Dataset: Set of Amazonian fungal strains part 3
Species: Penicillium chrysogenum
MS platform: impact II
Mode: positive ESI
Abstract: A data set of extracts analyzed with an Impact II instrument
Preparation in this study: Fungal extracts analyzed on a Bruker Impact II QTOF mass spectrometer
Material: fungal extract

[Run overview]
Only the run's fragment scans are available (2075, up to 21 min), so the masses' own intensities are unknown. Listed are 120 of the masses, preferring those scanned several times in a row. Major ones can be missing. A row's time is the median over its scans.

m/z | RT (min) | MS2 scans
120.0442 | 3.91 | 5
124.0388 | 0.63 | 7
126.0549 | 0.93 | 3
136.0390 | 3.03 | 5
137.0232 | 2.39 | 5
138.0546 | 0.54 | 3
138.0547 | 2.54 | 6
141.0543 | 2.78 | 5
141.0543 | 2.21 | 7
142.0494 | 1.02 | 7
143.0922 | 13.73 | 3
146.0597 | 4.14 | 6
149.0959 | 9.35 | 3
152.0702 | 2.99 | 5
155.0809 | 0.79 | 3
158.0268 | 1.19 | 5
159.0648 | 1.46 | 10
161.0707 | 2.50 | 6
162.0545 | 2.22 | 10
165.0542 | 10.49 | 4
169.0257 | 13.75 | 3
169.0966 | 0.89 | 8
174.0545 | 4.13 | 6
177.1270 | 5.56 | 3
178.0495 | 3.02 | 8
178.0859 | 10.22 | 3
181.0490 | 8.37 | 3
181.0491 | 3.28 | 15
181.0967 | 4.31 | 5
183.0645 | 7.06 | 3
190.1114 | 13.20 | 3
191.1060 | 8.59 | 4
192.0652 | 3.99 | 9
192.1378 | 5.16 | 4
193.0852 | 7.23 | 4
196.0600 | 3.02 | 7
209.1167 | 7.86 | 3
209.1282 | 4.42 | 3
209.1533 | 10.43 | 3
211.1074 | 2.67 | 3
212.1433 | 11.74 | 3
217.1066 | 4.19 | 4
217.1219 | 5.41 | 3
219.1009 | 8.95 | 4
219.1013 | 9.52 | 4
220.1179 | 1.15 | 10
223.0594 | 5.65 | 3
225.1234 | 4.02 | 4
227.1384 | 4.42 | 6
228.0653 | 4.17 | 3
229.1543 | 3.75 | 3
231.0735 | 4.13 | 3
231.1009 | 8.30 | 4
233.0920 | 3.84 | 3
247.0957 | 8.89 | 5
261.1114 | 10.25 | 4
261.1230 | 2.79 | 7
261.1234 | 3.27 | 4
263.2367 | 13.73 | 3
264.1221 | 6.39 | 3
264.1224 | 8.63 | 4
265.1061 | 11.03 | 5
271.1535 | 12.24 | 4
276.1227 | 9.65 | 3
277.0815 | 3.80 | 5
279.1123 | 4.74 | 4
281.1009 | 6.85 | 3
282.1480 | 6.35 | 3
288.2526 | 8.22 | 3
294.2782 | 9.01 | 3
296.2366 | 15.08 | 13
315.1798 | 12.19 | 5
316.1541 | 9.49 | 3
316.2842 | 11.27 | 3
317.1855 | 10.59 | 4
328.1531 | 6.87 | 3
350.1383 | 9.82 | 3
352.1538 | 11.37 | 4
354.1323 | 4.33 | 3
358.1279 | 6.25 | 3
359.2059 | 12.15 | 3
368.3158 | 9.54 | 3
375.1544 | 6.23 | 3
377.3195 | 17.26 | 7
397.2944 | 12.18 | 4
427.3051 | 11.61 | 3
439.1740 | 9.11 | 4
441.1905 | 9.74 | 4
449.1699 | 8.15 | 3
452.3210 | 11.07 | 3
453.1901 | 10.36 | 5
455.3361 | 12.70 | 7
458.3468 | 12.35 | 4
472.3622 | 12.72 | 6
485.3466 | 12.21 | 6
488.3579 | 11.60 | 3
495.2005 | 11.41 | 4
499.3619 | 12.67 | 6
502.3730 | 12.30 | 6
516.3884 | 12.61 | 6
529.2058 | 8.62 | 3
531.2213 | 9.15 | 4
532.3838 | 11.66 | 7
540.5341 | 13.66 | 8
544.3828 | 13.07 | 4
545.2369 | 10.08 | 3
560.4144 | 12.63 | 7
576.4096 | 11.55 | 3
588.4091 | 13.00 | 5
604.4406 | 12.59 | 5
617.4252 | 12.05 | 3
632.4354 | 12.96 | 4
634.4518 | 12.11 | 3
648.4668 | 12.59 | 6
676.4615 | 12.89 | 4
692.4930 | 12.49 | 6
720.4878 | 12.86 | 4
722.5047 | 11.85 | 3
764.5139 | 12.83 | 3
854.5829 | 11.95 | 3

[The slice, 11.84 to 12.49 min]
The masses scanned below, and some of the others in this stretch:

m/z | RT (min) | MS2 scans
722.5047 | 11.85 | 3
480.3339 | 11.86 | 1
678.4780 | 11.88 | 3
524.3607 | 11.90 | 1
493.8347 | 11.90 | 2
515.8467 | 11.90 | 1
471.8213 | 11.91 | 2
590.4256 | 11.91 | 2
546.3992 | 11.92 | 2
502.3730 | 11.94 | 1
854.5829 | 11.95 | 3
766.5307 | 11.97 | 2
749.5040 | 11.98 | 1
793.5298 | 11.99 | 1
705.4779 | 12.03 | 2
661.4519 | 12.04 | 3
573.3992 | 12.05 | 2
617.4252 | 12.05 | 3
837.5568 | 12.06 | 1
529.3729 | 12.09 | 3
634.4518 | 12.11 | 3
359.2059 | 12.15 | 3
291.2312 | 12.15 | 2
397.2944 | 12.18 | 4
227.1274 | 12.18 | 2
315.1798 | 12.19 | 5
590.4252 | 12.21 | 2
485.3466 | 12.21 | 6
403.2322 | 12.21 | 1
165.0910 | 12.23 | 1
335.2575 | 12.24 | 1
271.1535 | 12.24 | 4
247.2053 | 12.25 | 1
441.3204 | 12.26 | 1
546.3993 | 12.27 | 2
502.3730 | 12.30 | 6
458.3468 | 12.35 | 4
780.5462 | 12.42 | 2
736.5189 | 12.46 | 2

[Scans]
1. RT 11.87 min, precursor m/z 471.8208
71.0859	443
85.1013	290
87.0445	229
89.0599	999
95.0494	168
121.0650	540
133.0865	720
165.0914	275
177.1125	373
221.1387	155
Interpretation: Low-mass fragments fit 133.0865 C6H13O3+, 95.0494 C6H7O+, 89.0599 C4H9O2+, 87.0445 C4H7O2+, 85.1013 C6H13+, 71.0859 C5H11+. Possible markers: 133.0865 (polyethylene glycol unit), 89.0599 (polyethylene glycol unit).

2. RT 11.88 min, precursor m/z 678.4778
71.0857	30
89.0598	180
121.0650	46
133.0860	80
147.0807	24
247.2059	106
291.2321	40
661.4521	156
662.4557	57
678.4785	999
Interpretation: Tentatively CCCCCCCCCc1ccc(OCCOCCOCCOCCOCCOCCOCCOCCOCCOCCO)cc1 or a related isomer (C35H64O11, [M+NH4]+).
Assigned peaks: m/z 678.4785 C35H68NO11+ (precursor); m/z 661.4521 C35H65O11+ (loss of NH3); m/z 291.2321 C19H31O2+; m/z 247.2059 C17H27O+; m/z 147.0807 C10H11O+; m/z 133.0860 C6H13O3+; m/z 121.0650 C8H9O+; m/z 89.0598 C4H9O2+; m/z 71.0857 C5H11+
Candidates for C35H64O11 [M+NH4]+, with the chance of each: 17% CCCCCCCCCc1ccc(OCCOCCOCCOCCOCCOCCOCCOCCOCCOCCO)cc1; 14% CCCCCCC(C)(C)c1ccc(OCCOCCOCCOCCOCCOCCOCCOCCOCCOCCO)cc1; 6% CC(C)CC(C)CC(C)c1ccc(OCCOCCOCCOCCOCCOCCOCCOCCOCCOCCO)cc1; 63% not listed

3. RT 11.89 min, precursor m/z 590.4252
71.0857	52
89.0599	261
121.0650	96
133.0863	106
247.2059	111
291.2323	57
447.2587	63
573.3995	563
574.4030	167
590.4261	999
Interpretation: C31H60NO9+; most likely C31H56O9 as [M+NH4]+. No structure assigned.
Assigned peaks: m/z 590.4261 C31H60NO9+ (precursor); m/z 573.3995 C31H57O9+ (loss of NH3); m/z 447.2587 C22H39O9+ (loss of C9H21N); m/z 291.2323 C19H31O2+; m/z 247.2059 C17H27O+; m/z 121.0650 C8H9O+; m/z 71.0857 C5H11+
Candidates for C31H56O9 [M+NH4]+, with the chance of each: 19% CCCCCCC(C)(C)c1ccc(OCCOCCOCCOCCOCCOCCOCCOCCO)cc1; 18% CCCCCCCCCc1ccc(OCCOCCOCCOCCOCCOCCOCCOCCO)cc1; 63% not listed

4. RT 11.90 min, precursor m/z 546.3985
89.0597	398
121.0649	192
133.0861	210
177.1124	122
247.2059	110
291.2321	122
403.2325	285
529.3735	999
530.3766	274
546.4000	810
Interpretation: C29H56NO8+; most likely C29H52O8 as [M+NH4]+. No structure assigned.
Assigned peaks: m/z 546.4000 C29H56NO8+ (precursor); m/z 529.3735 C29H53O8+ (loss of NH3); m/z 403.2325 C20H35O8+ (loss of C9H21N); m/z 291.2321 C19H31O2+; m/z 247.2059 C17H27O+; m/z 121.0649 C8H9O+
Candidates for C29H52O8 [M+NH4]+, with the chance of each: 21% CCCCCCC(C)(C)c1ccc(OCCOCCOCCOCCOCCOCCOCCO)cc1; 12% CCCCCCCCCc1ccc(OCCOCCOCCOCCOCCOCCOCCO)cc1; 67% not listed

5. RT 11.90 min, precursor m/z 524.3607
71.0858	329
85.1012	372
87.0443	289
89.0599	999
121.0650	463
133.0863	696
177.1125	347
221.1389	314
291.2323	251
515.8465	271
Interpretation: Low-mass fragments fit 133.0863 C6H13O3+, 89.0599 C4H9O2+, 87.0443 C4H7O2+, 85.1012 C6H13+, 71.0858 C5H11+. Possible markers: 133.0863 (polyethylene glycol unit), 89.0599 (polyethylene glycol unit).

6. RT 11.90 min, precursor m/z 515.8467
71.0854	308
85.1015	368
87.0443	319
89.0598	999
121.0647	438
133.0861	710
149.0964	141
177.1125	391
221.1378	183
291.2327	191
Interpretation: Low-mass fragments fit 149.0964 C10H13O+, 89.0598 C4H9O2+, 87.0443 C4H7O2+, 85.1015 C6H13+, 71.0854 C5H11+. Possible markers: 89.0598 (polyethylene glycol unit).

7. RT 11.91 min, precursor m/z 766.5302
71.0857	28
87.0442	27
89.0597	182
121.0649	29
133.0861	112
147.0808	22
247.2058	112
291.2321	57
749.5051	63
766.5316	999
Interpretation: Tentatively CCCCCCCCCc1ccc(OCCOCCOCCOCCOCCOCCOCCOCCOCCOCCOCCOCCO)cc1 or a related isomer (C39H72O13, [M+NH4]+).
Assigned peaks: m/z 766.5316 C39H76NO13+ (precursor); m/z 749.5051 C39H73O13+ (loss of NH3); m/z 291.2321 C19H31O2+; m/z 247.2058 C17H27O+; m/z 147.0808 C10H11O+; m/z 133.0861 C6H13O3+; m/z 121.0649 C8H9O+; m/z 89.0597 C4H9O2+; m/z 87.0442 C4H7O2+; m/z 71.0857 C5H11+
Candidates for C39H72O13 [M+NH4]+, with the chance of each: 33% CCCCCCCCCc1ccc(OCCOCCOCCOCCOCCOCCOCCOCCOCCOCCOCCOCCO)cc1; 4% CCCCCCC(C)(C)c1ccc(OCCOCCOCCOCCOCCOCCOCCOCCOCCOCCOCCOCCO)cc1; 63% not listed

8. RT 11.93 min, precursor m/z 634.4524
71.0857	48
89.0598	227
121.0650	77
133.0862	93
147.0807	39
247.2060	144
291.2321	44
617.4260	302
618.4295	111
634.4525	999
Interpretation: [M+NH4]+ of C33H60O10. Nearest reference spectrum Nonoxynol-9, CCCCCCCCCc1ccc(OCCOCCOCCOCCOCCOCCOCCOCCOCCO)cc1; the fit is partial, so an isomer is as likely. Class: Benzenoids / Phenol ethers.
Assigned peaks: m/z 634.4525 C33H64NO10+ (precursor); m/z 617.4260 C33H61O10+ (loss of NH3); m/z 291.2321 C19H31O2+; m/z 247.2060 C17H27O+; m/z 147.0807 C10H11O+; m/z 133.0862 C6H13O3+; m/z 121.0650 C8H9O+; m/z 89.0598 C4H9O2+; m/z 71.0857 C5H11+

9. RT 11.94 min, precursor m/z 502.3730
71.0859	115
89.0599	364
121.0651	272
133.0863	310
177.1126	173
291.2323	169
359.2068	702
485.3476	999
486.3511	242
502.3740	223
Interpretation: C27H52NO7+; most likely C27H48O7 as [M+NH4]+. No structure assigned. Class: Benzene and substituted derivatives.
Assigned peaks: m/z 502.3740 C27H52NO7+ (precursor); m/z 485.3476 C27H49O7+ (loss of NH3); m/z 359.2068 C18H31O7+ (loss of C9H21N); m/z 121.0651 C8H9O+; m/z 71.0859 C5H11+
Candidates for C27H48O7 [M+NH4]+, with the chance of each: 21% CCCCCCC(C)(C)c1ccc(OCCOCCOCCOCCOCCOCCO)cc1; 14% CCCCCCCCCc1ccc(OCCOCCOCCOCCOCCOCCO)cc1; 65% not listed

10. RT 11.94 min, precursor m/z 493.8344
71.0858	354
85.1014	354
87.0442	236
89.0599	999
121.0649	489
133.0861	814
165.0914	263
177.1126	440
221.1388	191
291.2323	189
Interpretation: Low-mass fragments fit 89.0599 C4H9O2+, 87.0442 C4H7O2+, 85.1014 C6H13+, 71.0858 C5H11+. Possible markers: 89.0599 (polyethylene glycol unit).

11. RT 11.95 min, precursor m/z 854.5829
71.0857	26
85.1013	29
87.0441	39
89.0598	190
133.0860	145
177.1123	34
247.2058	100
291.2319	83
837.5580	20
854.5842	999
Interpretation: Tentatively CCCCCCCCCc1ccc(OCCOCCOCCOCCOCCOCCOCCOCCOCCOCCOCCOCCOCCOCCO)cc1 or a related isomer (C43H80O15, [M+NH4]+).
Assigned peaks: m/z 854.5842 C43H84NO15+ (precursor); m/z 837.5580 C43H81O15+ (loss of NH3); m/z 291.2319 C19H31O2+; m/z 247.2058 C17H27O+; m/z 177.1123 C8H17O4+; m/z 133.0860 C6H13O3+; m/z 89.0598 C4H9O2+; m/z 87.0441 C4H7O2+; m/z 85.1013 C6H13+; m/z 71.0857 C5H11+
Candidates for C43H80O15 [M+NH4]+, with the chance of each: 41% CCCCCCCCCc1ccc(OCCOCCOCCOCCOCCOCCOCCOCCOCCOCCOCCOCCOCCOCCO)cc1; 19% CCCCCCC(C)(C)c1ccc(OCCOCCOCCOCCOCCOCCOCCOCCOCCOCCOCCOCCOCCOCCO)cc1; 40% not listed

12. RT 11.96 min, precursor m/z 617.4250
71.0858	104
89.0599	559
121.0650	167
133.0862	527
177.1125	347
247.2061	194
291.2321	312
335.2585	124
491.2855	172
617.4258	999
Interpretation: Comes out with scan 8, and together they fit one molecule, C33H60O10, as [M+NH4]+ there and [M+H]+ here. [M+H]+ of C33H60O10: Nonoxynol-9, CCCCCCCCCc1ccc(OCCOCCOCCOCCOCCOCCOCCOCCOCCO)cc1, or an isomer much like it. Class: Phenol ethers.
Assigned peaks: m/z 617.4258 C33H61O10+ (precursor); m/z 491.2855 C24H43O10+ (loss of C9H18); m/z 335.2585 C21H35O3+; m/z 291.2321 C19H31O2+; m/z 247.2061 C17H27O+; m/z 177.1125 C8H17O4+; m/z 133.0862 C6H13O3+; m/z 121.0650 C8H9O+; m/z 89.0599 C4H9O2+; m/z 71.0858 C5H11+
Candidates for C33H60O10 [M+H]+, with the chance of each: 38% Nonoxynol-9, CCCCCCCCCc1ccc(OCCOCCOCCOCCOCCOCCOCCOCCOCCO)cc1; 13% CCC(C)CC(C)(CC)c1ccc(OCCOCCOCCOCCOCCOCCOCCOCCOCCO)cc1; 9% CCC(C)CCC(CC)c1ccc(OCCOCCOCCOCCOCCOCCOCCOCCOCCO)cc1; 6% CCCCCCC(C)(C)c1ccc(OCCOCCOCCOCCOCCOCCOCCOCCOCCO)cc1; 34% not listed

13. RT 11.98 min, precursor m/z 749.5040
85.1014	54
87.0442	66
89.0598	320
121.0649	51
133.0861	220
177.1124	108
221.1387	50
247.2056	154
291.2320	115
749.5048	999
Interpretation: Appears at about the same time as scan 7, and together they fit one molecule, C39H72O13, as [M+NH4]+ there and [M+H]+ here. Tentatively CCCCCCCCCc1ccc(OCCOCCOCCOCCOCCOCCOCCOCCOCCOCCOCCOCCO)cc1 or a related isomer (C39H72O13, [M+H]+).
Assigned peaks: m/z 749.5048 C39H73O13+ (precursor); m/z 291.2320 C19H31O2+; m/z 247.2056 C17H27O+; m/z 221.1387 C10H21O5+; m/z 177.1124 C8H17O4+; m/z 133.0861 C6H13O3+; m/z 121.0649 C8H9O+; m/z 89.0598 C4H9O2+; m/z 87.0442 C4H7O2+; m/z 85.1014 C6H13+
Candidates for C39H72O13 [M+H]+, with the chance of each: 38% CCCCCCCCCc1ccc(OCCOCCOCCOCCOCCOCCOCCOCCOCCOCCOCCOCCO)cc1; 5% CCCCCCC(C)(C)c1ccc(OCCOCCOCCOCCOCCOCCOCCOCCOCCOCCOCCOCCO)cc1; 3% CCC(C)CCC(CC)c1ccc(OCCOCCOCCOCCOCCOCCOCCOCCOCCOCCOCCOCCO)cc1; 54% not listed

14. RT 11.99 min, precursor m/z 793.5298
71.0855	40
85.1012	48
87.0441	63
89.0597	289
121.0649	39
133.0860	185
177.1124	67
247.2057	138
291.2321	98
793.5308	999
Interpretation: Tentatively CCCCCCCCCc1ccc(OCCOCCOCCOCCOCCOCCOCCOCCOCCOCCOCCOCCOCCO)cc1 or a related isomer (C41H76O14, [M+H]+). Class: Phenol ethers.
Assigned peaks: m/z 793.5308 C41H77O14+ (precursor); m/z 291.2321 C19H31O2+; m/z 247.2057 C17H27O+; m/z 177.1124 C8H17O4+; m/z 133.0860 C6H13O3+; m/z 121.0649 C8H9O+; m/z 89.0597 C4H9O2+; m/z 87.0441 C4H7O2+; m/z 85.1012 C6H13+; m/z 71.0855 C5H11+
Candidates for C41H76O14 [M+H]+, with the chance of each: 31% CCCCCCCCCc1ccc(OCCOCCOCCOCCOCCOCCOCCOCCOCCOCCOCCOCCOCCO)cc1; 5% CCC(C)CCC(CC)c1ccc(OCCOCCOCCOCCOCCOCCOCCOCCOCCOCCOCCOCCOCCO)cc1; 3% CCCCCCC(C)(C)c1ccc(OCCOCCOCCOCCOCCOCCOCCOCCOCCOCCOCCOCCOCCO)cc1; 61% not listed

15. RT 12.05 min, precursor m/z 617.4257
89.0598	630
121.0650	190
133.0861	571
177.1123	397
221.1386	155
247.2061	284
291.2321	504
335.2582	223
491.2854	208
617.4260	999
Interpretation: Comes out with scan 8, and together they fit one molecule, C33H60O10, as [M+NH4]+ there and [M+H]+ here. [M+H]+ of C33H60O10: Nonoxynol-9, CCCCCCCCCc1ccc(OCCOCCOCCOCCOCCOCCOCCOCCOCCO)cc1, or an isomer much like it. Class: Phenol ethers.
Assigned peaks: m/z 617.4260 C33H61O10+ (precursor); m/z 491.2854 C24H43O10+ (loss of C9H18); m/z 335.2582 C21H35O3+; m/z 291.2321 C19H31O2+; m/z 247.2061 C17H27O+; m/z 221.1386 C10H21O5+; m/z 177.1123 C8H17O4+; m/z 133.0861 C6H13O3+; m/z 121.0650 C8H9O+; m/z 89.0598 C4H9O2+
Candidates for C33H60O10 [M+H]+, with the chance of each: 38% Nonoxynol-9, CCCCCCCCCc1ccc(OCCOCCOCCOCCOCCOCCOCCOCCOCCO)cc1; 13% CCC(C)CC(C)(CC)c1ccc(OCCOCCOCCOCCOCCOCCOCCOCCOCCO)cc1; 9% CCC(C)CCC(CC)c1ccc(OCCOCCOCCOCCOCCOCCOCCOCCOCCO)cc1; 6% CCCCCCC(C)(C)c1ccc(OCCOCCOCCOCCOCCOCCOCCOCCOCCO)cc1; 34% not listed

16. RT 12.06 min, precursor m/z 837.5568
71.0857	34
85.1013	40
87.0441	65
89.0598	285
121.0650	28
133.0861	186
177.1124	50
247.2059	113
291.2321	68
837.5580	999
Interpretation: Tentatively CCCCCCCCCc1ccc(OCCOCCOCCOCCOCCOCCOCCOCCOCCOCCOCCOCCOCCOCCO)cc1 or a related isomer (C43H80O15, [M+H]+). Class: Phenol ethers.
Assigned peaks: m/z 837.5580 C43H81O15+ (precursor); m/z 291.2321 C19H31O2+; m/z 247.2059 C17H27O+; m/z 177.1124 C8H17O4+; m/z 133.0861 C6H13O3+; m/z 121.0650 C8H9O+; m/z 89.0598 C4H9O2+; m/z 87.0441 C4H7O2+; m/z 85.1013 C6H13+; m/z 71.0857 C5H11+
Candidates for C43H80O15 [M+H]+, with the chance of each: 42% CCCCCCCCCc1ccc(OCCOCCOCCOCCOCCOCCOCCOCCOCCOCCOCCOCCOCCOCCO)cc1; 3% CCC(C)CCC(CC)c1ccc(OCCOCCOCCOCCOCCOCCOCCOCCOCCOCCOCCOCCOCCOCCO)cc1; 55% not listed

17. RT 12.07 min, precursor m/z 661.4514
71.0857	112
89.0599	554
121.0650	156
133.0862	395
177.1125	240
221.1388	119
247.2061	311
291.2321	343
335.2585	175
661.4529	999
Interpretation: Tentatively CCCCCCCCCc1ccc(OCCOCCOCCOCCOCCOCCOCCOCCOCCOCCO)cc1 or a related isomer (C35H64O11, [M+H]+).
Assigned peaks: m/z 661.4529 C35H65O11+ (precursor); m/z 335.2585 C21H35O3+; m/z 291.2321 C19H31O2+; m/z 247.2061 C17H27O+; m/z 221.1388 C10H21O5+; m/z 177.1125 C8H17O4+; m/z 133.0862 C6H13O3+; m/z 121.0650 C8H9O+; m/z 89.0599 C4H9O2+; m/z 71.0857 C5H11+
Candidates for C35H64O11 [M+H]+, with the chance of each: 24% CCCCCCCCCc1ccc(OCCOCCOCCOCCOCCOCCOCCOCCOCCOCCO)cc1; 6% CCCCCCCCCc1ccccc1OCCOCCOCCOCCOCCOCCOCCOCCOCCOCCO; 4% CCCCCCC(C)(C)c1ccc(OCCOCCOCCOCCOCCOCCOCCOCCOCCOCCO)cc1; 66% not listed

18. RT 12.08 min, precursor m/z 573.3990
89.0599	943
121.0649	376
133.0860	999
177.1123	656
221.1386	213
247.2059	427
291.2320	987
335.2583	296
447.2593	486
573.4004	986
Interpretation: Tentatively CCCCCCC(C)(C)c1ccc(OCCOCCOCCOCCOCCOCCOCCOCCO)cc1 or a related isomer (C31H56O9, [M+H]+).
Assigned peaks: m/z 573.4004 C31H57O9+ (precursor); m/z 447.2593 C22H39O9+ (loss of C9H18); m/z 335.2583 C21H35O3+; m/z 291.2320 C19H31O2+; m/z 247.2059 C17H27O+; m/z 121.0649 C8H9O+
Candidates for C31H56O9 [M+H]+, with the chance of each: 18% CCCCCCC(C)(C)c1ccc(OCCOCCOCCOCCOCCOCCOCCOCCO)cc1; 15% CCCCCCCCCc1ccc(OCCOCCOCCOCCOCCOCCOCCOCCO)cc1; 67% not listed

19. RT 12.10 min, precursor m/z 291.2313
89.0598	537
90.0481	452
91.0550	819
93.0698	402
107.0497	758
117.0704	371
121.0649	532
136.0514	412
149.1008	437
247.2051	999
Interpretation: The ion is C19H31O2+. May be an in-source fragment.
Assigned peaks: m/z 247.2051 C17H27O+ (loss of C2H4O); m/z 136.0514 C8H8O2+•; m/z 121.0649 C8H9O+ (loss of C11H22O); m/z 117.0704 C9H9+ (loss of C10H22O2); m/z 107.0497 C7H7O+ (loss of C12H24O); m/z 93.0698 C7H9+ (loss of C12H22O2); m/z 91.0550 C7H7+

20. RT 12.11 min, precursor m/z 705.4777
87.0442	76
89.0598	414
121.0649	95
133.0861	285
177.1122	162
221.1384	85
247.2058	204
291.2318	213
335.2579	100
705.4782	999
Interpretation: Best ion formula, uncertain: C37H69O12+.
Assigned peaks: m/z 705.4782 C37H69O12+ (precursor); m/z 335.2579 C21H35O3+; m/z 291.2318 C19H31O2+; m/z 247.2058 C17H27O+; m/z 221.1384 C10H21O5+; m/z 177.1122 C8H17O4+; m/z 133.0861 C6H13O3+; m/z 121.0649 C8H9O+; m/z 89.0598 C4H9O2+; m/z 87.0442 C4H7O2+
Candidates for C37H68O12 [M+H]+, with the chance of each: 34% CCCCCCCCCc1ccc(OCCOCCOCCOCCOCCOCCOCCOCCOCCOCCOCCO)cc1; 10% CCCCCCC(C)(C)c1ccc(OCCOCCOCCOCCOCCOCCOCCOCCOCCOCCOCCO)cc1; 56% not listed

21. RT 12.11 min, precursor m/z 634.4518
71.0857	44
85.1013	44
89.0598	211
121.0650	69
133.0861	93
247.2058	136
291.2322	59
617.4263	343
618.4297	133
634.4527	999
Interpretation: Elutes with scan 12, and together they fit one molecule, C33H60O10, as [M+H]+ there and [M+NH4]+ here. Formula C33H60O10, ion [M+NH4]+. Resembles Nonoxynol-9 (CCCCCCCCCc1ccc(OCCOCCOCCOCCOCCOCCOCCOCCOCCO)cc1) but not peak for peak; possibly an isomer. Class: Benzenoids > Phenol ethers.
Assigned peaks: m/z 634.4527 C33H64NO10+ (precursor); m/z 617.4263 C33H61O10+ (loss of NH3); m/z 291.2322 C19H31O2+; m/z 247.2058 C17H27O+; m/z 133.0861 C6H13O3+; m/z 121.0650 C8H9O+; m/z 89.0598 C4H9O2+; m/z 85.1013 C6H13+; m/z 71.0857 C5H11+

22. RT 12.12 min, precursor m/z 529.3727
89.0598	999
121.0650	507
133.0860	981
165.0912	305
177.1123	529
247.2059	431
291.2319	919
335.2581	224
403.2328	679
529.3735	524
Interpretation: Tentatively CCCCCCC(C)(C)c1ccc(OCCOCCOCCOCCOCCOCCOCCO)cc1 or a related isomer (C29H52O8, [M+H]+).
Assigned peaks: m/z 529.3735 C29H53O8+ (precursor); m/z 403.2328 C20H35O8+ (loss of C9H18); m/z 335.2581 C21H35O3+ (loss of C8H18O5); m/z 291.2319 C19H31O2+; m/z 247.2059 C17H27O+; m/z 165.0912 C10H13O2+; m/z 121.0650 C8H9O+
Candidates for C29H52O8 [M+H]+, with the chance of each: 9% CCCCCCC(C)(C)c1ccc(OCCOCCOCCOCCOCCOCCOCCO)cc1; 8% CCCCCCCCCc1ccc(OCCOCCOCCOCCOCCOCCOCCO)cc1; 83% not listed

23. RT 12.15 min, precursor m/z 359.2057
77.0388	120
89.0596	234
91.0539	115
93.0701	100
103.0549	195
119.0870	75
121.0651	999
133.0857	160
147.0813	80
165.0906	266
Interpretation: Tentatively OCCOCCOCCOCCOCCOCCOc1ccccc1 (C18H30O7, [M+H]+). Class: Phenol ethers.
Assigned peaks: m/z 165.0906 C10H13O2+ (loss of C8H18O5); m/z 147.0813 C10H11O+; m/z 133.0857 C6H13O3+; m/z 121.0651 C8H9O+; m/z 103.0549 C8H7+; m/z 93.0701 C7H9+; m/z 91.0539 C7H7+; m/z 89.0596 C4H9O2+; m/z 77.0388 C6H5+
Candidates for C18H30O7 [M+H]+, with the chance of each: 64% OCCOCCOCCOCCOCCOCCOc1ccccc1; 36% not listed

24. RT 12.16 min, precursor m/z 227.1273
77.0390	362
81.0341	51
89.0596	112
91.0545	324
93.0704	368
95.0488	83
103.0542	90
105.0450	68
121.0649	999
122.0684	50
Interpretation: Tentatively 2-[2-(2-phenoxyethoxy)ethoxy]ethanol, OCCOCCOCCOc1ccccc1 (C12H18O4, [M+H]+). Class: Phenol ethers.
Assigned peaks: m/z 121.0649 C8H9O+ (loss of C4H10O3); m/z 103.0542 C8H7+; m/z 95.0488 C6H7O+ (loss of C6H12O3); m/z 93.0704 C7H9+ (loss of C5H10O4); m/z 91.0545 C7H7+ (loss of C5H12O4); m/z 89.0596 C4H9O2+ (loss of C8H10O2); m/z 81.0341 C5H5O+ (loss of C7H14O3); m/z 77.0390 C6H5+ (loss of C6H14O4)
Candidates for C12H18O4 [M+H]+, with the chance of each: 54% 2-[2-(2-phenoxyethoxy)ethoxy]ethanol, OCCOCCOCCOc1ccccc1; 46% not listed

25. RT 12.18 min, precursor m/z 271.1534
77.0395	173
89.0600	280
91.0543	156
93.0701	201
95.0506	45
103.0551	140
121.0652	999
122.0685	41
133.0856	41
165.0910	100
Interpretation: Likely 2-[2-[2-(2-phenoxyethoxy)ethoxy]ethoxy]ethanol, OCCOCCOCCOCCOc1ccccc1 (C14H22O5, [M+H]+). Class: Phenol ethers.
Assigned peaks: m/z 165.0910 C10H13O2+ from *CCOCCOc1ccccc1; m/z 133.0856 C6H13O3+ from *CCOCCOCCO; m/z 121.0652 C8H9O+ from *CCOc1ccccc1; m/z 103.0551 C8H7+; m/z 93.0701 C7H9+ (loss of C7H14O5); m/z 91.0543 C7H7+ (loss of C7H16O5); m/z 89.0600 C4H9O2+ from *CCOCCO; m/z 77.0395 C6H5+ phenyl
Candidates for C14H22O5 [M+H]+, with the chance of each: 75% 2-[2-[2-(2-phenoxyethoxy)ethoxy]ethoxy]ethanol, OCCOCCOCCOCCOc1ccccc1; 25% not listed

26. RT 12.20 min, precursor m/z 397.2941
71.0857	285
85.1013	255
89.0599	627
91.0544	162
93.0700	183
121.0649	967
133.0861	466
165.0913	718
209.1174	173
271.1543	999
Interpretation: C23H41O5+; most likely C23H40O5 as [M+H]+. No structure assigned.
Assigned peaks: m/z 271.1543 C14H23O5+ (loss of C9H18); m/z 209.1174 C12H17O3+ (loss of C11H24O2); m/z 165.0913 C10H13O2+; m/z 121.0649 C8H9O+; m/z 93.0700 C7H9+; m/z 91.0544 C7H7+; m/z 85.1013 C6H13+; m/z 71.0857 C5H11+
Candidates for C23H40O5 [M+H]+, with the chance of each: 8% CCCCCCC(C)(C)c1ccc(OCCOCCOCCOCCO)cc1; 7% nonoxynol 4, CCCCCCCCCc1ccc(OCCOCCOCCOCCO)cc1; 85% not listed

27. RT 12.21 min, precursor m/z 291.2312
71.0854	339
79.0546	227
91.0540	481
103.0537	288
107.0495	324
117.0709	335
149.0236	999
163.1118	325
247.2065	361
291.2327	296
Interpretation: Best ion formula, uncertain: C19H31O2+.
Assigned peaks: m/z 291.2327 C19H31O2+ (precursor); m/z 247.2065 C17H27O+ (loss of C2H4O); m/z 163.1118 C11H15O+ (loss of C8H16O); m/z 117.0709 C9H9+ (loss of C10H22O2); m/z 107.0495 C7H7O+ (loss of C12H24O); m/z 103.0537 C8H7+ (loss of C11H24O2); m/z 91.0540 C7H7+; m/z 79.0546 C6H7+; m/z 71.0854 C5H11+

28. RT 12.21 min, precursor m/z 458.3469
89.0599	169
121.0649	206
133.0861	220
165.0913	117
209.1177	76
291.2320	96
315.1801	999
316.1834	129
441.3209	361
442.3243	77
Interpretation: C25H48NO6+; most likely C25H44O6 as [M+NH4]+. No structure assigned. Class: Benzene and substituted derivatives.
Assigned peaks: m/z 441.3209 C25H45O6+ (loss of NH3); m/z 315.1801 C16H27O6+ (loss of C9H21N); m/z 209.1177 C12H17O3+; m/z 165.0913 C10H13O2+; m/z 121.0649 C8H9O+
Candidates for C25H44O6 [M+NH4]+, with the chance of each: 50% CCCCCCC(C)(C)c1ccc(OCCOCCOCCOCCOCCO)cc1; 6% CCCCCCCCCc1ccc(OCCOCCOCCOCCOCCO)cc1; 4% CCC(C)CCC(CC)c1ccc(OCCOCCOCCOCCOCCO)cc1; 4% CCCCCC(C)(CC)c1ccc(OCCOCCOCCOCCOCCO)cc1; 36% not listed

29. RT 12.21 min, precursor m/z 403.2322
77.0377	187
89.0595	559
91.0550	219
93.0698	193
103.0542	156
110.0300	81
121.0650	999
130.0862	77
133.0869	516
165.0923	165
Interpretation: Best ion formula, uncertain: C20H35O8+. May be an in-source fragment.
Assigned peaks: m/z 133.0869 C6H13O3+; m/z 121.0650 C8H9O+; m/z 103.0542 C8H7+; m/z 93.0698 C7H9+; m/z 91.0550 C7H7+; m/z 89.0595 C4H9O2+; m/z 77.0377 C6H5+

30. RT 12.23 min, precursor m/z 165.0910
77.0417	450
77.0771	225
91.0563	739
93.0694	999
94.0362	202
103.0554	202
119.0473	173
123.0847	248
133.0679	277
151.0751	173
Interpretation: The ion is C10H13O2+. May be an in-source fragment. Some main peaks are unassigned, so the spectrum may be mixed.

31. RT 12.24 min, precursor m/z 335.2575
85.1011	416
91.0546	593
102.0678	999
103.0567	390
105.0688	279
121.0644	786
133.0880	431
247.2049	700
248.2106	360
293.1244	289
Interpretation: The ion is C21H35O3+.
Assigned peaks: m/z 247.2049 C17H27O+ (loss of C4H8O2); m/z 121.0644 C8H9O+; m/z 91.0546 C7H7+; m/z 85.1011 C6H13+

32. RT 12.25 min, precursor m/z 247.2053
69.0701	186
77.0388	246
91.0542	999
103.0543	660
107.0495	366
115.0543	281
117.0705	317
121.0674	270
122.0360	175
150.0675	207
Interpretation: Best ion formula, uncertain: C17H27O+.
Assigned peaks: m/z 117.0705 C9H9+ (loss of C8H18O); m/z 115.0543 C9H7+; m/z 107.0495 C7H7O+ (loss of C10H20); m/z 103.0543 C8H7+ (loss of C9H20O); m/z 91.0542 C7H7+ (loss of C10H20O); m/z 77.0388 C6H5+ (loss of C11H22O); m/z 69.0701 C5H9+ (loss of C12H18O)

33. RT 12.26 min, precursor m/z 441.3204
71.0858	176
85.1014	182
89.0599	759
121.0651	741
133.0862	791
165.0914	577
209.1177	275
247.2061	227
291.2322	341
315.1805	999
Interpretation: C25H45O6+; most likely C25H44O6 as [M+H]+. No structure assigned. Class: Benzene and substituted derivatives.
Assigned peaks: m/z 315.1805 C16H27O6+ (loss of C9H18); m/z 291.2322 C19H31O2+ (loss of C6H14O4); m/z 247.2061 C17H27O+ (loss of C8H18O5); m/z 209.1177 C12H17O3+; m/z 165.0914 C10H13O2+; m/z 121.0651 C8H9O+; m/z 85.1014 C6H13+; m/z 71.0858 C5H11+
Candidates for C25H44O6 [M+H]+, with the chance of each: 23% CCCCCCC(C)(C)c1ccc(OCCOCCOCCOCCOCCO)cc1; 22% CCCCCCCCCc1ccc(OCCOCCOCCOCCOCCO)cc1; 55% not listed

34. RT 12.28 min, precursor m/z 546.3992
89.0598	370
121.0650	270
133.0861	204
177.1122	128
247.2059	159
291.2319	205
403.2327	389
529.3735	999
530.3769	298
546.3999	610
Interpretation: C29H56NO8+; most likely C29H52O8 as [M+NH4]+. No structure assigned.
Assigned peaks: m/z 546.3999 C29H56NO8+ (precursor); m/z 529.3735 C29H53O8+ (loss of NH3); m/z 403.2327 C20H35O8+ (loss of C9H21N); m/z 291.2319 C19H31O2+; m/z 247.2059 C17H27O+; m/z 121.0650 C8H9O+
Candidates for C29H52O8 [M+NH4]+, with the chance of each: 21% CCCCCCC(C)(C)c1ccc(OCCOCCOCCOCCOCCOCCOCCO)cc1; 12% CCCCCCCCCc1ccc(OCCOCCOCCOCCOCCOCCOCCO)cc1; 67% not listed

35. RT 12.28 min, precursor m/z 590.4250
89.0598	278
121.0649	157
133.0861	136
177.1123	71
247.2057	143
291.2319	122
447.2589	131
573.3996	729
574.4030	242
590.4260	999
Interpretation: C31H60NO9+; most likely C31H56O9 as [M+NH4]+. No structure assigned.
Assigned peaks: m/z 590.4260 C31H60NO9+ (precursor); m/z 573.3996 C31H57O9+ (loss of NH3); m/z 447.2589 C22H39O9+ (loss of C9H21N); m/z 291.2319 C19H31O2+; m/z 247.2057 C17H27O+; m/z 121.0649 C8H9O+
Candidates for C31H56O9 [M+NH4]+, with the chance of each: 19% CCCCCCC(C)(C)c1ccc(OCCOCCOCCOCCOCCOCCOCCOCCO)cc1; 18% CCCCCCCCCc1ccc(OCCOCCOCCOCCOCCOCCOCCOCCO)cc1; 63% not listed

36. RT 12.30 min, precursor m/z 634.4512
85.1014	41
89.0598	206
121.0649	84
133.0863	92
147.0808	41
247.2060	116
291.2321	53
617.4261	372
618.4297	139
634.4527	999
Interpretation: This mass peaks at the same time as that of scan 12, and together they fit one molecule, C33H60O10, as [M+H]+ there and [M+NH4]+ here. Tentatively Nonoxynol-9, CCCCCCCCCc1ccc(OCCOCCOCCOCCOCCOCCOCCOCCOCCO)cc1 (C33H60O10, [M+NH4]+). Class: Phenol ethers.
Assigned peaks: m/z 634.4527 C33H64NO10+ (precursor); m/z 617.4261 C33H61O10+ (loss of NH3); m/z 291.2321 C19H31O2+; m/z 247.2060 C17H27O+; m/z 147.0808 C10H11O+; m/z 133.0863 C6H13O3+; m/z 121.0649 C8H9O+; m/z 89.0598 C4H9O2+; m/z 85.1014 C6H13+
Candidates for C33H60O10 [M+NH4]+, with the chance of each: 52% Nonoxynol-9, CCCCCCCCCc1ccc(OCCOCCOCCOCCOCCOCCOCCOCCOCCO)cc1; 7% CCC(C)CCC(CC)c1ccc(OCCOCCOCCOCCOCCOCCOCCOCCOCCO)cc1; 6% CCC(C)CC(C)(CC)c1ccc(OCCOCCOCCOCCOCCOCCOCCOCCOCCO)cc1; 5% CCCCCCC(C)(C)c1ccc(OCCOCCOCCOCCOCCOCCOCCOCCOCCO)cc1; 30% not listed

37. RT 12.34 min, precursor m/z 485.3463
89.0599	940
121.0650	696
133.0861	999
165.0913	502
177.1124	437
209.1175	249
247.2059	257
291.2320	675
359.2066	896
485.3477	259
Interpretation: Tentatively CCCCCCCCCc1ccc(OCCOCCOCCOCCOCCOCCO)cc1 or a related isomer (C27H48O7, [M+H]+). Class: Benzene and substituted derivatives.
Assigned peaks: m/z 485.3477 C27H49O7+ (precursor); m/z 359.2066 C18H31O7+ (loss of C9H18); m/z 291.2320 C19H31O2+ (loss of C8H18O5); m/z 247.2059 C17H27O+; m/z 209.1175 C12H17O3+; m/z 165.0913 C10H13O2+; m/z 121.0650 C8H9O+
Candidates for C27H48O7 [M+H]+, with the chance of each: 12% CCCCCCCCCc1ccc(OCCOCCOCCOCCOCCOCCO)cc1; 12% CCCCCCC(C)(C)c1ccc(OCCOCCOCCOCCOCCOCCO)cc1; 76% not listed

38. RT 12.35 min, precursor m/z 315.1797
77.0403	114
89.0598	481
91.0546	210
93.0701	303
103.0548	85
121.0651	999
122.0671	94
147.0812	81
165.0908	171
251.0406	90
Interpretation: C16H27O6+; most likely C16H26O6 as [M+H]+. No structure assigned.
Assigned peaks: m/z 165.0908 C10H13O2+ (loss of C6H14O4); m/z 147.0812 C10H11O+; m/z 121.0651 C8H9O+ (loss of C8H18O5); m/z 103.0548 C8H7+; m/z 93.0701 C7H9+; m/z 91.0546 C7H7+; m/z 89.0598 C4H9O2+
Candidates for C16H26O6 [M+H]+, with the chance of each: 20% 2-[2-[2-[2-(2-phenoxyethoxy)ethoxy]ethoxy]ethoxy]ethanol, OCCOCCOCCOCCOCCOc1ccccc1; 15% OCCOCCOCCOCCOCC(O)c1ccccc1; 65% not listed

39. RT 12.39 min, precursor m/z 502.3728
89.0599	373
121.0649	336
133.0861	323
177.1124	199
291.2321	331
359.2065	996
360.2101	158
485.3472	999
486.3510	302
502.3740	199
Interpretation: C27H52NO7+; most likely C27H48O7 as [M+NH4]+. No structure assigned. Class: Benzene and substituted derivatives.
Assigned peaks: m/z 502.3740 C27H52NO7+ (precursor); m/z 485.3472 C27H49O7+ (loss of NH3); m/z 359.2065 C18H31O7+ (loss of C9H21N); m/z 121.0649 C8H9O+
Candidates for C27H48O7 [M+NH4]+, with the chance of each: 21% CCCCCCC(C)(C)c1ccc(OCCOCCOCCOCCOCCOCCO)cc1; 14% CCCCCCCCCc1ccc(OCCOCCOCCOCCOCCOCCO)cc1; 65% not listed

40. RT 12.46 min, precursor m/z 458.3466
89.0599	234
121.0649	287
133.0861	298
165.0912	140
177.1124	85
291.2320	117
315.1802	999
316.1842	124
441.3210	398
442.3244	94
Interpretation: C25H48NO6+; most likely C25H44O6 as [M+NH4]+. No structure assigned. Class: Benzene and substituted derivatives.
Assigned peaks: m/z 441.3210 C25H45O6+ (loss of NH3); m/z 315.1802 C16H27O6+ (loss of C9H21N); m/z 165.0912 C10H13O2+; m/z 121.0649 C8H9O+
Candidates for C25H44O6 [M+NH4]+, with the chance of each: 50% CCCCCCC(C)(C)c1ccc(OCCOCCOCCOCCOCCO)cc1; 6% CCCCCCCCCc1ccc(OCCOCCOCCOCCOCCO)cc1; 4% CCC(C)CCC(CC)c1ccc(OCCOCCOCCOCCOCCO)cc1; 4% CCCCCC(C)(CC)c1ccc(OCCOCCOCCOCCOCCO)cc1; 36% not listed

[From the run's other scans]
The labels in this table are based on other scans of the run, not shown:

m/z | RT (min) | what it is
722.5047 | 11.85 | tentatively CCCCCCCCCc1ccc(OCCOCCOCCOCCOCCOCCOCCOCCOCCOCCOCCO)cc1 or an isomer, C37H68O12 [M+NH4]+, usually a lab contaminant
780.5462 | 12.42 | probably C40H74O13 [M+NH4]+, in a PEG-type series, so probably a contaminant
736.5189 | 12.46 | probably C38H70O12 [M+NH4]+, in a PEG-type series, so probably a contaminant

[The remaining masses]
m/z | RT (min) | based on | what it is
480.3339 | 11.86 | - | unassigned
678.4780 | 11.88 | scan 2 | tentatively CCCCCCCCCc1ccc(OCCOCCOCCOCCOCCOCCOCCOCCOCCOCCO)cc1 or an isomer, C35H64O11 [M+NH4]+, usually a lab contaminant
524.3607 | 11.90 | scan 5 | unassigned
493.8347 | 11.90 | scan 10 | unassigned
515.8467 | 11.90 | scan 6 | unassigned
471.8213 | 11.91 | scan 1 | unassigned
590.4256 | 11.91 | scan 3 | probably C31H56O9 [M+NH4]+, in a PEG-type series, so probably a contaminant
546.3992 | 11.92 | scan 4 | probably C29H52O8 [M+NH4]+, in a PEG-type series, so probably a contaminant
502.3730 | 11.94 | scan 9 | probably C27H48O7 [M+NH4]+, in a PEG-type series, so probably a contaminant
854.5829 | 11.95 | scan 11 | tentatively CCCCCCCCCc1ccc(OCCOCCOCCOCCOCCOCCOCCOCCOCCOCCOCCOCCOCCOCCO)cc1 or an isomer, C43H80O15 [M+NH4]+, usually a lab contaminant
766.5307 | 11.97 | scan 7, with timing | probably [M+NH4]+ of the molecule that gives 749.5040 (C39H72O13), usually a lab contaminant
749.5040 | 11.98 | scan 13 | tentatively CCCCCCCCCc1ccc(OCCOCCOCCOCCOCCOCCOCCOCCOCCOCCOCCOCCO)cc1 or an isomer, C39H72O13 [M+H]+, usually a lab contaminant
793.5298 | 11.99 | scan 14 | tentatively CCCCCCCCCc1ccc(OCCOCCOCCOCCOCCOCCOCCOCCOCCOCCOCCOCCOCCO)cc1 or an isomer, C41H76O14 [M+H]+, usually a lab contaminant
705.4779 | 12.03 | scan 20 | tentatively C37H69O12+, in a PEG-type series, so probably a contaminant
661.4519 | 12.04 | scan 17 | tentatively CCCCCCCCCc1ccc(OCCOCCOCCOCCOCCOCCOCCOCCOCCOCCO)cc1 or an isomer, C35H64O11 [M+H]+, usually a lab contaminant
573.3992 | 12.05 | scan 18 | tentatively CCCCCCC(C)(C)c1ccc(OCCOCCOCCOCCOCCOCCOCCOCCO)cc1 or an isomer, C31H56O9 [M+H]+, usually a lab contaminant
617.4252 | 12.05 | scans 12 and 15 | Nonoxynol-9 or an isomer, C33H60O10 [M+H]+, usually a lab contaminant
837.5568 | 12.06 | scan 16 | tentatively CCCCCCCCCc1ccc(OCCOCCOCCOCCOCCOCCOCCOCCOCCOCCOCCOCCOCCOCCO)cc1 or an isomer, C43H80O15 [M+H]+, usually a lab contaminant
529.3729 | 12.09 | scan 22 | tentatively CCCCCCC(C)(C)c1ccc(OCCOCCOCCOCCOCCOCCOCCO)cc1 or an isomer, C29H52O8 [M+H]+, usually a lab contaminant
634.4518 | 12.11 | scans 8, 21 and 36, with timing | probably [M+NH4]+ of the molecule that gives 617.4252 (Nonoxynol-9 or an isomer), usually a lab contaminant
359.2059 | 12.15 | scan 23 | tentatively OCCOCCOCCOCCOCCOCCOc1ccccc1, C18H30O7 [M+H]+, usually a lab contaminant
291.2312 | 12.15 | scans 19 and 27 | C19H31O2+
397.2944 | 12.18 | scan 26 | probably C23H40O5 [M+H]+, in a PEG-type series, so probably a contaminant
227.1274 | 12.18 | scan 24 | tentatively 2-[2-(2-phenoxyethoxy)ethoxy]ethanol, C12H18O4 [M+H]+, usually a lab contaminant
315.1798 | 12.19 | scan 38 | probably C16H26O6 [M+H]+, in a PEG-type series, so probably a contaminant
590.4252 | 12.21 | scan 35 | probably C31H56O9 [M+NH4]+, in a PEG-type series, so probably a contaminant
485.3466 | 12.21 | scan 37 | tentatively CCCCCCCCCc1ccc(OCCOCCOCCOCCOCCOCCO)cc1 or an isomer, C27H48O7 [M+H]+, usually a lab contaminant
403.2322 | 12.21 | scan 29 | tentatively C20H35O8+, in a PEG-type series, so probably a contaminant
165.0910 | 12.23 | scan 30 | probably C10H13O2+ (the spectrum may be mixed)
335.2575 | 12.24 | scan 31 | C21H35O3+
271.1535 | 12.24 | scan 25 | likely 2-[2-[2-(2-phenoxyethoxy)ethoxy]ethoxy]ethanol, C14H22O5 [M+H]+, usually a lab contaminant
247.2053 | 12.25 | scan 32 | tentatively C17H27O+
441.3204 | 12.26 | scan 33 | probably C25H44O6 [M+H]+, in a PEG-type series, so probably a contaminant
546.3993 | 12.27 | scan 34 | probably C29H52O8 [M+NH4]+, in a PEG-type series, so probably a contaminant
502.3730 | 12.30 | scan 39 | probably C27H48O7 [M+NH4]+, in a PEG-type series, so probably a contaminant
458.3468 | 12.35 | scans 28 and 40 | probably C25H44O6 [M+NH4]+, in a PEG-type series, so probably a contaminant

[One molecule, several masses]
- At 11.98 min, 2 masses probably come from one molecule, tentatively CCCCCCCCCc1ccc(OCCOCCOCCOCCOCCOCCOCCOCCOCCOCCOCCOCCO)cc1 or an isomer (C39H72O13), usually a lab contaminant: 749.5040 [M+H]+ and 766.5307 [M+NH4]+.
- At 12.05 min, 2 masses probably come from one molecule, Nonoxynol-9 or an isomer (C33H60O10), usually a lab contaminant: 617.4252 [M+H]+ and 634.4518 [M+NH4]+.